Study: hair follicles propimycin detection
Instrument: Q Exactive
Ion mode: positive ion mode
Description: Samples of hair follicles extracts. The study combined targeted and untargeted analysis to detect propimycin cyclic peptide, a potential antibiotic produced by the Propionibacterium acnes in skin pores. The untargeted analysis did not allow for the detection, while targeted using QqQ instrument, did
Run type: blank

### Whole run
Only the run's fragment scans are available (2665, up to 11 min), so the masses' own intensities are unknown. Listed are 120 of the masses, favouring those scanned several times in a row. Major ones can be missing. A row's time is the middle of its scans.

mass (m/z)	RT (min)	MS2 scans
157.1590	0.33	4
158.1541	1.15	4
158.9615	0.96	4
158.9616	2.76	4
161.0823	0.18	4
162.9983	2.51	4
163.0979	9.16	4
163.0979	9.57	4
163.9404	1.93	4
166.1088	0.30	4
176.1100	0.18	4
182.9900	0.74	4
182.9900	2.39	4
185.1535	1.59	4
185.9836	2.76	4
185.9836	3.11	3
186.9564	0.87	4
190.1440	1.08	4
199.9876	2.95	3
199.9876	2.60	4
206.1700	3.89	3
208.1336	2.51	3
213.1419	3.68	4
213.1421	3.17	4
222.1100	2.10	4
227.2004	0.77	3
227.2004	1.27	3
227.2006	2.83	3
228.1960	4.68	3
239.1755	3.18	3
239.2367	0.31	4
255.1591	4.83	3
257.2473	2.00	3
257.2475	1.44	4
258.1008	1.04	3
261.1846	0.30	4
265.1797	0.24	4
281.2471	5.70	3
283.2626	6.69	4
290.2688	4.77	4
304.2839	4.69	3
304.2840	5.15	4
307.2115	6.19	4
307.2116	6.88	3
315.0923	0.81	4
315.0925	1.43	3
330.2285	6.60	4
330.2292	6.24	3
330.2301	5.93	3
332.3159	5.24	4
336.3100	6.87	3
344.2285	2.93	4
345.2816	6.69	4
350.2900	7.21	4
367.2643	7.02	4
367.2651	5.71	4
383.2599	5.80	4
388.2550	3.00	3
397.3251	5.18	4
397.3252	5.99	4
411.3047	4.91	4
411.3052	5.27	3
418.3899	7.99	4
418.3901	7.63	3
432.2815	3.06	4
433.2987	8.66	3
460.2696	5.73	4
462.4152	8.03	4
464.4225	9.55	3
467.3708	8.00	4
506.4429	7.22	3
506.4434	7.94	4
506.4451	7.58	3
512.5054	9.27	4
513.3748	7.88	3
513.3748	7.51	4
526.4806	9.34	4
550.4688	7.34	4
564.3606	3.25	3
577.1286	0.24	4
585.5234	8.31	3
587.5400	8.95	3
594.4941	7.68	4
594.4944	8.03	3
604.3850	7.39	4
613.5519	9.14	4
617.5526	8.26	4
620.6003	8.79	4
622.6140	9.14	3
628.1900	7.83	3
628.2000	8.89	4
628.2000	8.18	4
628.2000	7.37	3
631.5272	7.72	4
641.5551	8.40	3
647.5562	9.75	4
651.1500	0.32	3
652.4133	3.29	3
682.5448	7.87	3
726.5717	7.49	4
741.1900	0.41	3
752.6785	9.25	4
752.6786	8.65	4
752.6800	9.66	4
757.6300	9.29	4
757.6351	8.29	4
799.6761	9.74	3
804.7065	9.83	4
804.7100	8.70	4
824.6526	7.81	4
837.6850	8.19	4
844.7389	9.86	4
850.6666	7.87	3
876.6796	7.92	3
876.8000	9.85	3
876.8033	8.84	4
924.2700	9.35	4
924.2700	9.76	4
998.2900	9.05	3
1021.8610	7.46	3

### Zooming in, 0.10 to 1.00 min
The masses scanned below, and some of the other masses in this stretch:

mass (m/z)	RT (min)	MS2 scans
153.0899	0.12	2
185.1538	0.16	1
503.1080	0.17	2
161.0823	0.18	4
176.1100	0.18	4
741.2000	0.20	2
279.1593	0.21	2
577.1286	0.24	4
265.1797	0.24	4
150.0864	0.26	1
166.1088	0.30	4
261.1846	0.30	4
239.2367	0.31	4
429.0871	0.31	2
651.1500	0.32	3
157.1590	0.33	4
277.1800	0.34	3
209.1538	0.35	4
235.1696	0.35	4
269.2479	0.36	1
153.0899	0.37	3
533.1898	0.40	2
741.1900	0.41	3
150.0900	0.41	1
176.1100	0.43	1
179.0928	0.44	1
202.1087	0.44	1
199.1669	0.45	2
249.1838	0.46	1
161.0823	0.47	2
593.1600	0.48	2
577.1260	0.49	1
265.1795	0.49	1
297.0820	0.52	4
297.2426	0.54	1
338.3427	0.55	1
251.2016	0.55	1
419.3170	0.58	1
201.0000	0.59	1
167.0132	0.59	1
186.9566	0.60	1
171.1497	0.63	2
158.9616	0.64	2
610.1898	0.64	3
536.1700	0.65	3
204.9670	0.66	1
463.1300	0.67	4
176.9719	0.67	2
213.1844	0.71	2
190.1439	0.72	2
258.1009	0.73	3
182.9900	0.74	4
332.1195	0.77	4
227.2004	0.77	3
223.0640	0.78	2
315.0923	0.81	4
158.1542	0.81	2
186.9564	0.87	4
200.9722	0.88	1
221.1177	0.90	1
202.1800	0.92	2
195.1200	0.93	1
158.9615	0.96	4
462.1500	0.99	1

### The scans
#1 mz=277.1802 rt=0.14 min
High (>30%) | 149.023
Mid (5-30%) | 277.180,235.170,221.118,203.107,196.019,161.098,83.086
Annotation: Ion C17H25O3+, likely [M+H]+ of C17H24O3; structure open. (p = 0.81).
Peaks:
- 83.086 C6H11+
- 149.023 C8H5O3+
- 203.107 C13H15O2+
- 221.118 C13H17O3+
- 235.170 C15H23O2+
- 277.180 C17H25O3+ precursor

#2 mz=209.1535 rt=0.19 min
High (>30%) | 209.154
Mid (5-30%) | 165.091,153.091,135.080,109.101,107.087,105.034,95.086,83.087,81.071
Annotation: Tentative composition C13H21O2+. (p = 0.88).
Peaks:
- 81.071 C6H9+
- 83.087 C6H11+
- 95.086 C7H11+
- 105.034 C7H5O+
- 107.087 C8H11+
- 109.101 C8H13+
- 135.080 C9H11O+
- 153.091 C9H13O2+
- 165.091 C10H13O2+
- 209.154 C13H21O2+ precursor

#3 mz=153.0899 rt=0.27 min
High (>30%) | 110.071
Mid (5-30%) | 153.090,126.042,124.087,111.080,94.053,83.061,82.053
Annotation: Tentative composition C9H13O2+. A better scan would help confirm this. (p = 0.79).
Candidates for C9H12O2 [M+H]+, with the chance of each:
- 3,5-Dimethoxytoluene, COc1cc(C)cc(OC)c1 13%
- Trimethylhydroquinone, Cc1cc(O)c(C)c(C)c1O 5%
- 4-methyl-2-propylcyclopent-4-ene-1,3-dione, CCCC1C(=O)C=C(C)C1=O 5%
- 1-(5-methoxycyclohexa-1,4-dien-1-yl)ethanone, COC1=CCC=C(C(C)=O)C1 4%
- something else 73%
Peaks:
- 111.080 C7H11O+
- 153.090 C9H13O2+ precursor

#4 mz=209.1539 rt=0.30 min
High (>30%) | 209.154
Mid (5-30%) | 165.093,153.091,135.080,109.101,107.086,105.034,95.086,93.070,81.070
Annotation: The ion is C13H21O2+. (p = 0.99).
Peaks:
- 81.070 C6H9+
- 93.070 C7H9+
- 95.086 C7H11+
- 105.034 C7H5O+
- 107.086 C8H11+
- 109.101 C8H13+
- 135.080 C9H11O+
- 153.091 C9H13O2+
- 209.154 C13H21O2+ precursor

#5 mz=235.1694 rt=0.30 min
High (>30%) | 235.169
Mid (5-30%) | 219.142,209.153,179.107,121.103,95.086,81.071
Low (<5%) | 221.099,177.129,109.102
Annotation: Tentative composition C15H23O2+. (p = 0.86).
Candidates for C15H22O2 [M+H]+, with the chance of each:
- Polygodial, CC1(C)CCCC2(C)C(C=O)C(C=O)=CCC12 25%
- octan-3-yl benzoate, CCCCCC(CC)OC(=O)c1ccccc1 3%
- something else 72%
Peaks:
- 81.071 C6H9+
- 95.086 C7H11+
- 109.102 C8H13+
- 121.103 C9H13+
- 177.129 C12H17O+
- 179.107 C11H15O2+
- 209.153 C13H21O2+
- 235.169 C15H23O2+ precursor

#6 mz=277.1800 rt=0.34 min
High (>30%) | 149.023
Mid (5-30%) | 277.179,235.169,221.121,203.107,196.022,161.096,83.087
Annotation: Ion C17H25O3+, likely [M+H]+ of C17H24O3; structure open. (p = 0.81).
Peaks:
- 83.087 C6H11+
- 149.023 C8H5O3+
- 161.096 C11H13O+
- 203.107 C13H15O2+
- 235.169 C15H23O2+
- 277.179 C17H25O3+ precursor

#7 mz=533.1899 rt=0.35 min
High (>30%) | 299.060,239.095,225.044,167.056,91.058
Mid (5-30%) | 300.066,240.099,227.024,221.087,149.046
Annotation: Likely siloxane background ion. (p = 0.95)

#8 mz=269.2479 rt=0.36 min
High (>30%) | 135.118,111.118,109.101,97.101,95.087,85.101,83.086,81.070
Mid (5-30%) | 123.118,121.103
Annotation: The ion is C17H33O2+. (p = 1.00).
Peaks:
- 81.070 C6H9+
- 83.086 C6H11+
- 85.101 C6H13+
- 95.087 C7H11+
- 97.101 C7H13+
- 109.101 C8H13+
- 111.118 C8H15+
- 121.103 C9H13+
- 123.118 C9H15+
- 135.118 C10H15+

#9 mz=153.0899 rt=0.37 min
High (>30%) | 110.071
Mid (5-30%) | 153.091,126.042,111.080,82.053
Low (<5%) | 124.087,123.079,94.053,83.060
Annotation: Tentative composition C9H13O2+. A better scan would help confirm this. (p = 0.73).
Candidates for C9H12O2 [M+H]+, with the chance of each:
- 3,5-Dimethoxytoluene, COc1cc(C)cc(OC)c1 11%
- Trimethylhydroquinone, Cc1cc(O)c(C)c(C)c1O 4%
- 4-methyl-2-propylcyclopent-4-ene-1,3-dione, CCCC1C(=O)C=C(C)C1=O 4%
- 1-(5-methoxycyclohexa-1,4-dien-1-yl)ethanone, COC1=CCC=C(C(C)=O)C1 3%
- something else 78%
Peaks:
- 111.080 C7H11O+
- 123.079 C8H11O+
- 153.091 C9H13O2+ precursor

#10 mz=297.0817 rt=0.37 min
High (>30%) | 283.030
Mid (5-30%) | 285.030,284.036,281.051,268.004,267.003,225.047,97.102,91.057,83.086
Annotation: Low-mass fragments fit 97.102 C7H13+, 83.086 C6H11+.

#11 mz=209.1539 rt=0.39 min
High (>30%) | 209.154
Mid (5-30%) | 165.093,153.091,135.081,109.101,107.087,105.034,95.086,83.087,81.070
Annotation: The ion is C13H21O2+. (p = 0.99).
Peaks:
- 81.070 C6H9+
- 83.087 C6H11+
- 95.086 C7H11+
- 105.034 C7H5O+
- 107.087 C8H11+
- 109.101 C8H13+
- 135.081 C9H11O+
- 153.091 C9H13O2+
- 209.154 C13H21O2+ precursor

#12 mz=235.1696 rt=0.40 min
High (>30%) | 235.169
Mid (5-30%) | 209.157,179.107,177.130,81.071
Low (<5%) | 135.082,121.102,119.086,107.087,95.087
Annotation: Ion C15H23O2+, likely [M+H]+ of C15H22O2; structure open. (p = 0.85).
Peaks:
- 81.071 C6H9+
- 95.087 C7H11+
- 107.087 C8H11+
- 119.086 C9H11+
- 121.102 C9H13+
- 135.082 C9H11O+
- 179.107 C11H15O2+
- 235.169 C15H23O2+ precursor

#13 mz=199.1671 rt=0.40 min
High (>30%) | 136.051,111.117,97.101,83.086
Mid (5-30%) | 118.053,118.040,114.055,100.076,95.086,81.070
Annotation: The ion is C12H23O2+. (p = 1.00).
Peaks:
- 81.070 C6H9+
- 83.086 C6H11+
- 95.086 C7H11+
- 97.101 C7H13+
- 111.117 C8H15+

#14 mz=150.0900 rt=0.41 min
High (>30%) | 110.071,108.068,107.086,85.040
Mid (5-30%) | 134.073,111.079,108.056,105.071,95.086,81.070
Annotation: Not annotated.

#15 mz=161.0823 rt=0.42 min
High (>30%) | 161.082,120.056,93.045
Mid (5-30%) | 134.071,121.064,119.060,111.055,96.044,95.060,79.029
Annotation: The ion is C8H9N4+. (p = 1.00).
Peaks:
- 79.029 C4H3N2+
- 93.045 C5H5N2+
- 95.060 C5H7N2+
- 119.060 C7H7N2+
- 120.056 C6H6N3+
- 134.071 C7H8N3+
- 161.082 C8H9N4+ precursor

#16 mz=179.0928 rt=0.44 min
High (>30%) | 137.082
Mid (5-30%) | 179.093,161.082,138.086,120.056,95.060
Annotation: Ion C8H11N4O+, likely [M+H]+ of C8H10N4O; structure open. (p = 0.90).
Peaks:
- 95.060 C5H7N2+
- 120.056 C6H6N3+
- 137.082 C6H9N4+
- 161.082 C8H9N4+
- 179.093 C8H11N4O+ precursor

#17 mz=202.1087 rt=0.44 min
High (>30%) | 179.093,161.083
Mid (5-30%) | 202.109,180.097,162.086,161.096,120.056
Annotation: The ion is C10H12N5+. (p = 1.00).
Peaks:
- 120.056 C6H6N3+
- 161.083 C8H9N4+
- 202.109 C10H12N5+ precursor

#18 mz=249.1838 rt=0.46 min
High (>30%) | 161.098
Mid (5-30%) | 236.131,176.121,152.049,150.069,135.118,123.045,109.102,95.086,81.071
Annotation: Ion C16H25O2+, likely [M+H]+ of C16H24O2; structure open. Some main peaks are unassigned, so the spectrum may be mixed.

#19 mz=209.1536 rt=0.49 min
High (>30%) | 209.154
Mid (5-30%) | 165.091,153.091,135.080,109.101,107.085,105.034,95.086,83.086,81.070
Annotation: The ion is C13H21O2+. (p = 0.91).
Peaks:
- 81.070 C6H9+
- 83.086 C6H11+
- 95.086 C7H11+
- 105.034 C7H5O+
- 107.085 C8H11+
- 109.101 C8H13+
- 135.080 C9H11O+
- 153.091 C9H13O2+
- 165.091 C10H13O2+
- 209.154 C13H21O2+ precursor

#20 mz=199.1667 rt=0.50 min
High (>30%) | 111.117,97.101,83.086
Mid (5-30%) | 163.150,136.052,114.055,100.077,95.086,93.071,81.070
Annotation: The ion is C12H23O2+. (p = 1.00).
Peaks:
- 81.070 C6H9+
- 83.086 C6H11+
- 93.071 C7H9+
- 95.086 C7H11+
- 97.101 C7H13+
- 111.117 C8H15+

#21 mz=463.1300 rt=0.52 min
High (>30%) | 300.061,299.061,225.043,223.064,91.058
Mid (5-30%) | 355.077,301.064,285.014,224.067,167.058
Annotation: Likely siloxane background ion. (p = 0.99)

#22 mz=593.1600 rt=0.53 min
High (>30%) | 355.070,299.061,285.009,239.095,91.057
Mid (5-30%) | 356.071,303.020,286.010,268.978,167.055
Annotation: Likely siloxane background ion. (p = 0.95)

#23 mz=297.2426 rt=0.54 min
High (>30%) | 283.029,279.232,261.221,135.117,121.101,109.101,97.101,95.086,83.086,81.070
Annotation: The ion is C18H33O3+. (p = 1.00).
Peaks:
- 81.070 C6H9+
- 83.086 C6H11+
- 95.086 C7H11+
- 97.101 C7H13+
- 109.101 C8H13+
- 121.101 C9H13+
- 135.117 C10H15+
- 261.221 C18H29O+
- 279.232 C18H31O2+

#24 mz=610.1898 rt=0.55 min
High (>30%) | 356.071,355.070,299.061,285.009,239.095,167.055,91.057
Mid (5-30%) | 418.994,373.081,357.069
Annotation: Likely siloxane background ion. (p = 0.95)

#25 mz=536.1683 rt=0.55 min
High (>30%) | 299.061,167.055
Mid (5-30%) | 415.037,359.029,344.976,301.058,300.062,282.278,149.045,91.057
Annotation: Likely siloxane background ion. (p = 0.95)

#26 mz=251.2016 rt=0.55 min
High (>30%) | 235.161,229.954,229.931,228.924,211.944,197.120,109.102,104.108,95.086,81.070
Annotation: Tentative composition C16H27O2+. Some main peaks are unassigned, so the spectrum may be mixed.

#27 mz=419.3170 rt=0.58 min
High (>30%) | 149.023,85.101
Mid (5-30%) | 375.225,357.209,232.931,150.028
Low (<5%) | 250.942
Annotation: Tentatively Diisononyl phthalate, CC(C)CCCCCCOC(=O)c1ccccc1C(=O)OCCCCCCC(C)C or a related isomer (C26H42O4, [M+H]+). (p = 0.55). Likely class: Benzene and substituted derivatives.
Peaks:
- 85.101 C6H13+
- 149.023 C8H5O3+

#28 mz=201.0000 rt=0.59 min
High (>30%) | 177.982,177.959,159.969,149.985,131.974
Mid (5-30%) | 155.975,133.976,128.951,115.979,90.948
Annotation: Likely inorganic or metal-containing ion. (p = 0.80)

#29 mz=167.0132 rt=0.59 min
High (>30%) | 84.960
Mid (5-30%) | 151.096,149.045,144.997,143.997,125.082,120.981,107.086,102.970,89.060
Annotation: Likely calcium adduct ion: CaC5H7N2O2+. A better scan would help confirm this. (p = 0.84)

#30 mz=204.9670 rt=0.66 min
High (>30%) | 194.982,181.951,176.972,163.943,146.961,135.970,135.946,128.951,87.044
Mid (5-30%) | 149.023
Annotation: Likely inorganic or metal-containing ion. (p = 0.80)

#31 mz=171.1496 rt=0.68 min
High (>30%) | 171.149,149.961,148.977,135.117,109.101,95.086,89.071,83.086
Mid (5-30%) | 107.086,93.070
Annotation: Tentative composition C9H19N2O+. (p = 0.59).
Peaks:
- 83.086 C6H11+
- 89.071 C3H9N2O+
- 93.070 C7H9+
- 95.086 C7H11+
- 107.086 C8H11+
- 109.101 C8H13+
- 171.149 C9H19N2O+ precursor

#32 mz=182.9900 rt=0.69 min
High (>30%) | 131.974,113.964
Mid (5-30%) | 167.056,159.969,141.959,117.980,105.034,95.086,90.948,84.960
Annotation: Likely inorganic or metal-containing ion. (p = 0.80)

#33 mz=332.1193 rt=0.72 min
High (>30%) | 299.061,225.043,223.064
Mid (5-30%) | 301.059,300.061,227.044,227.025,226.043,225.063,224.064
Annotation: Likely siloxane background ion. (p = 0.95)

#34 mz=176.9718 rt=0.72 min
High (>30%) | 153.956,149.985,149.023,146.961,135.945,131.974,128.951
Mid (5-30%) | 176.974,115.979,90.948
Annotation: Likely inorganic or metal-containing ion. (p = 0.80)

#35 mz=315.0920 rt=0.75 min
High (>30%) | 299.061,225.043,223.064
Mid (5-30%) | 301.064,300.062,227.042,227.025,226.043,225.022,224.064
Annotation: Likely siloxane background ion. (p = 0.95)

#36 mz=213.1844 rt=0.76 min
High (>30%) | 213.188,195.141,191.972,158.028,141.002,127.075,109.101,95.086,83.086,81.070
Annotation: Ion C13H25O2+, likely [M+H]+ of C13H24O2; structure open. (p = 0.96).
Peaks:
- 81.070 C6H9+
- 83.086 C6H11+
- 95.086 C7H11+
- 109.101 C8H13+
- 127.075 C7H11O2+

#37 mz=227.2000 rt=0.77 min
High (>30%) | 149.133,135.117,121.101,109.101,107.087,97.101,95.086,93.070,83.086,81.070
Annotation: Ion C14H27O2+, likely [M+H]+ of C14H26O2; structure open. (p = 0.77).
Peaks:
- 81.070 C6H9+
- 83.086 C6H11+
- 93.070 C7H9+
- 95.086 C7H11+
- 97.101 C7H13+
- 107.087 C8H11+
- 109.101 C8H13+
- 121.101 C9H13+
- 149.133 C11H17+

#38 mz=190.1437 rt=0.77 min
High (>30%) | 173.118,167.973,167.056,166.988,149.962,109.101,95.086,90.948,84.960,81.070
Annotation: Ion C9H20NO3+, likely [M+NH4]+ of C9H16O3; structure open. Some main peaks are unassigned, so the spectrum may be mixed.

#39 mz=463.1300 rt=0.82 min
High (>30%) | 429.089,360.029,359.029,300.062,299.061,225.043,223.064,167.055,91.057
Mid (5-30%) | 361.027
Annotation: Likely siloxane background ion. (p = 0.90)

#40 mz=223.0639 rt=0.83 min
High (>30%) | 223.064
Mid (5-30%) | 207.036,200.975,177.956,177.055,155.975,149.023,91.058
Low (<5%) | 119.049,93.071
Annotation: Low-mass fragments fit 93.071 C7H9+.

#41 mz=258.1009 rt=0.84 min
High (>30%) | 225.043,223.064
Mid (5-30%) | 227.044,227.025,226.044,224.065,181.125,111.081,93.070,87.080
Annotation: Likely siloxane background ion. (p = 0.95)

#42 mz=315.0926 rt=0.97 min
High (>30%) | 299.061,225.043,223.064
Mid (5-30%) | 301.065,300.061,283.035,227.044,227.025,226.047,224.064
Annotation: Likely siloxane background ion. (p = 0.95)

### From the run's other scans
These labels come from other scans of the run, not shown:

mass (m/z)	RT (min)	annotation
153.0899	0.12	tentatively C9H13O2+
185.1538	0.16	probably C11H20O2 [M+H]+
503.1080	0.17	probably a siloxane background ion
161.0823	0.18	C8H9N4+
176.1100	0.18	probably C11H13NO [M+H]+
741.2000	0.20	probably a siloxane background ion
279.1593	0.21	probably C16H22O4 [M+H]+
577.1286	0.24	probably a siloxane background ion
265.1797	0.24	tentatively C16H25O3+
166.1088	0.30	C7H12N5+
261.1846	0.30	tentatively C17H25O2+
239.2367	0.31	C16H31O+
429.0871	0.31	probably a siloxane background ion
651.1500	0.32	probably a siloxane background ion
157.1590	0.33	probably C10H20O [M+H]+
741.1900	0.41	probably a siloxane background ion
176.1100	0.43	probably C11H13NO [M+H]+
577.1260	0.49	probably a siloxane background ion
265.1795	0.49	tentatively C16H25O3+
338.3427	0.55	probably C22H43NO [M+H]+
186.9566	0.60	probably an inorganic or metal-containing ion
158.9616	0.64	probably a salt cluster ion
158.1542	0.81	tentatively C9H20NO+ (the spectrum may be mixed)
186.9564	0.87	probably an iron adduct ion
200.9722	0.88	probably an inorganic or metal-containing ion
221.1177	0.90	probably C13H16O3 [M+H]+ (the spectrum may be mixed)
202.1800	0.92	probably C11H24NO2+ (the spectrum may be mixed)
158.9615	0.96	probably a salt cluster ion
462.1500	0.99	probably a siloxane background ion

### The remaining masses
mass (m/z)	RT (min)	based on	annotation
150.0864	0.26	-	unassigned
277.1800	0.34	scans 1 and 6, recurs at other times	probably C17H24O3 [M+H]+ (perhaps background, or a peak's tail)
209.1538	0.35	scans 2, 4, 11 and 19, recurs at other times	tentatively C13H21O2+ (perhaps background, or a peak's tail)
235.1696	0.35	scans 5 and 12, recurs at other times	probably C15H22O2 [M+H]+ (perhaps background, or a peak's tail)
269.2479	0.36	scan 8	C17H33O2+
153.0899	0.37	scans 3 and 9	tentatively C9H13O2+
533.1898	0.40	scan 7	probably a siloxane background ion
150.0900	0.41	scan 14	unassigned
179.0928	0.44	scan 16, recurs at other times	probably C8H10N4O [M+H]+ (perhaps background, or a peak's tail)
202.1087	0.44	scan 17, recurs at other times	C10H12N5+ (perhaps background, or a peak's tail)
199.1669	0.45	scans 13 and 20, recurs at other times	C12H23O2+ (perhaps background, or a peak's tail)
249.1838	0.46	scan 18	probably C16H24O2 [M+H]+ (the spectrum may be mixed)
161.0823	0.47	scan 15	C8H9N4+
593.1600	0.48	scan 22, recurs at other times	probably a siloxane background ion (perhaps background, or a peak's tail)
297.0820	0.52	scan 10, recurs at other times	unassigned (perhaps background, or a peak's tail)
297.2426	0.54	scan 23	C18H33O3+
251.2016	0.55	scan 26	tentatively C16H27O2+ (the spectrum may be mixed)
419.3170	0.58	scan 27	tentatively Diisononyl phthalate or an isomer, C26H42O4 [M+H]+, usually a lab contaminant
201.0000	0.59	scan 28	probably an inorganic or metal-containing ion
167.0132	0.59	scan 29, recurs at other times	probably a calcium adduct ion (perhaps background, or a peak's tail)
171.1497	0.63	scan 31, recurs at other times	tentatively C9H19N2O+ (perhaps background, or a peak's tail)
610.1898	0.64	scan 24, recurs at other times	probably a siloxane background ion (perhaps background, or a peak's tail)
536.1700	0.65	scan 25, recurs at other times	probably a siloxane background ion (perhaps background, or a peak's tail)
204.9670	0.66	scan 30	probably an inorganic or metal-containing ion
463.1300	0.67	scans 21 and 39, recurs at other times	probably a siloxane background ion (perhaps background, or a peak's tail)
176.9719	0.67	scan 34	probably an inorganic or metal-containing ion
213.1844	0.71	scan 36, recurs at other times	probably C13H24O2 [M+H]+ (perhaps background, or a peak's tail)
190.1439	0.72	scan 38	probably C9H16O3 [M+NH4]+ (the spectrum may be mixed)
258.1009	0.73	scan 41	probably a siloxane background ion
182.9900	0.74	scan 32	probably an inorganic or metal-containing ion
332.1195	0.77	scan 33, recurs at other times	probably a siloxane background ion (perhaps background, or a peak's tail)
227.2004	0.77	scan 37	probably C14H26O2 [M+H]+
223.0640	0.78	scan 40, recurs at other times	unassigned (perhaps background, or a peak's tail)
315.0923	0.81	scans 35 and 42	probably a siloxane background ion
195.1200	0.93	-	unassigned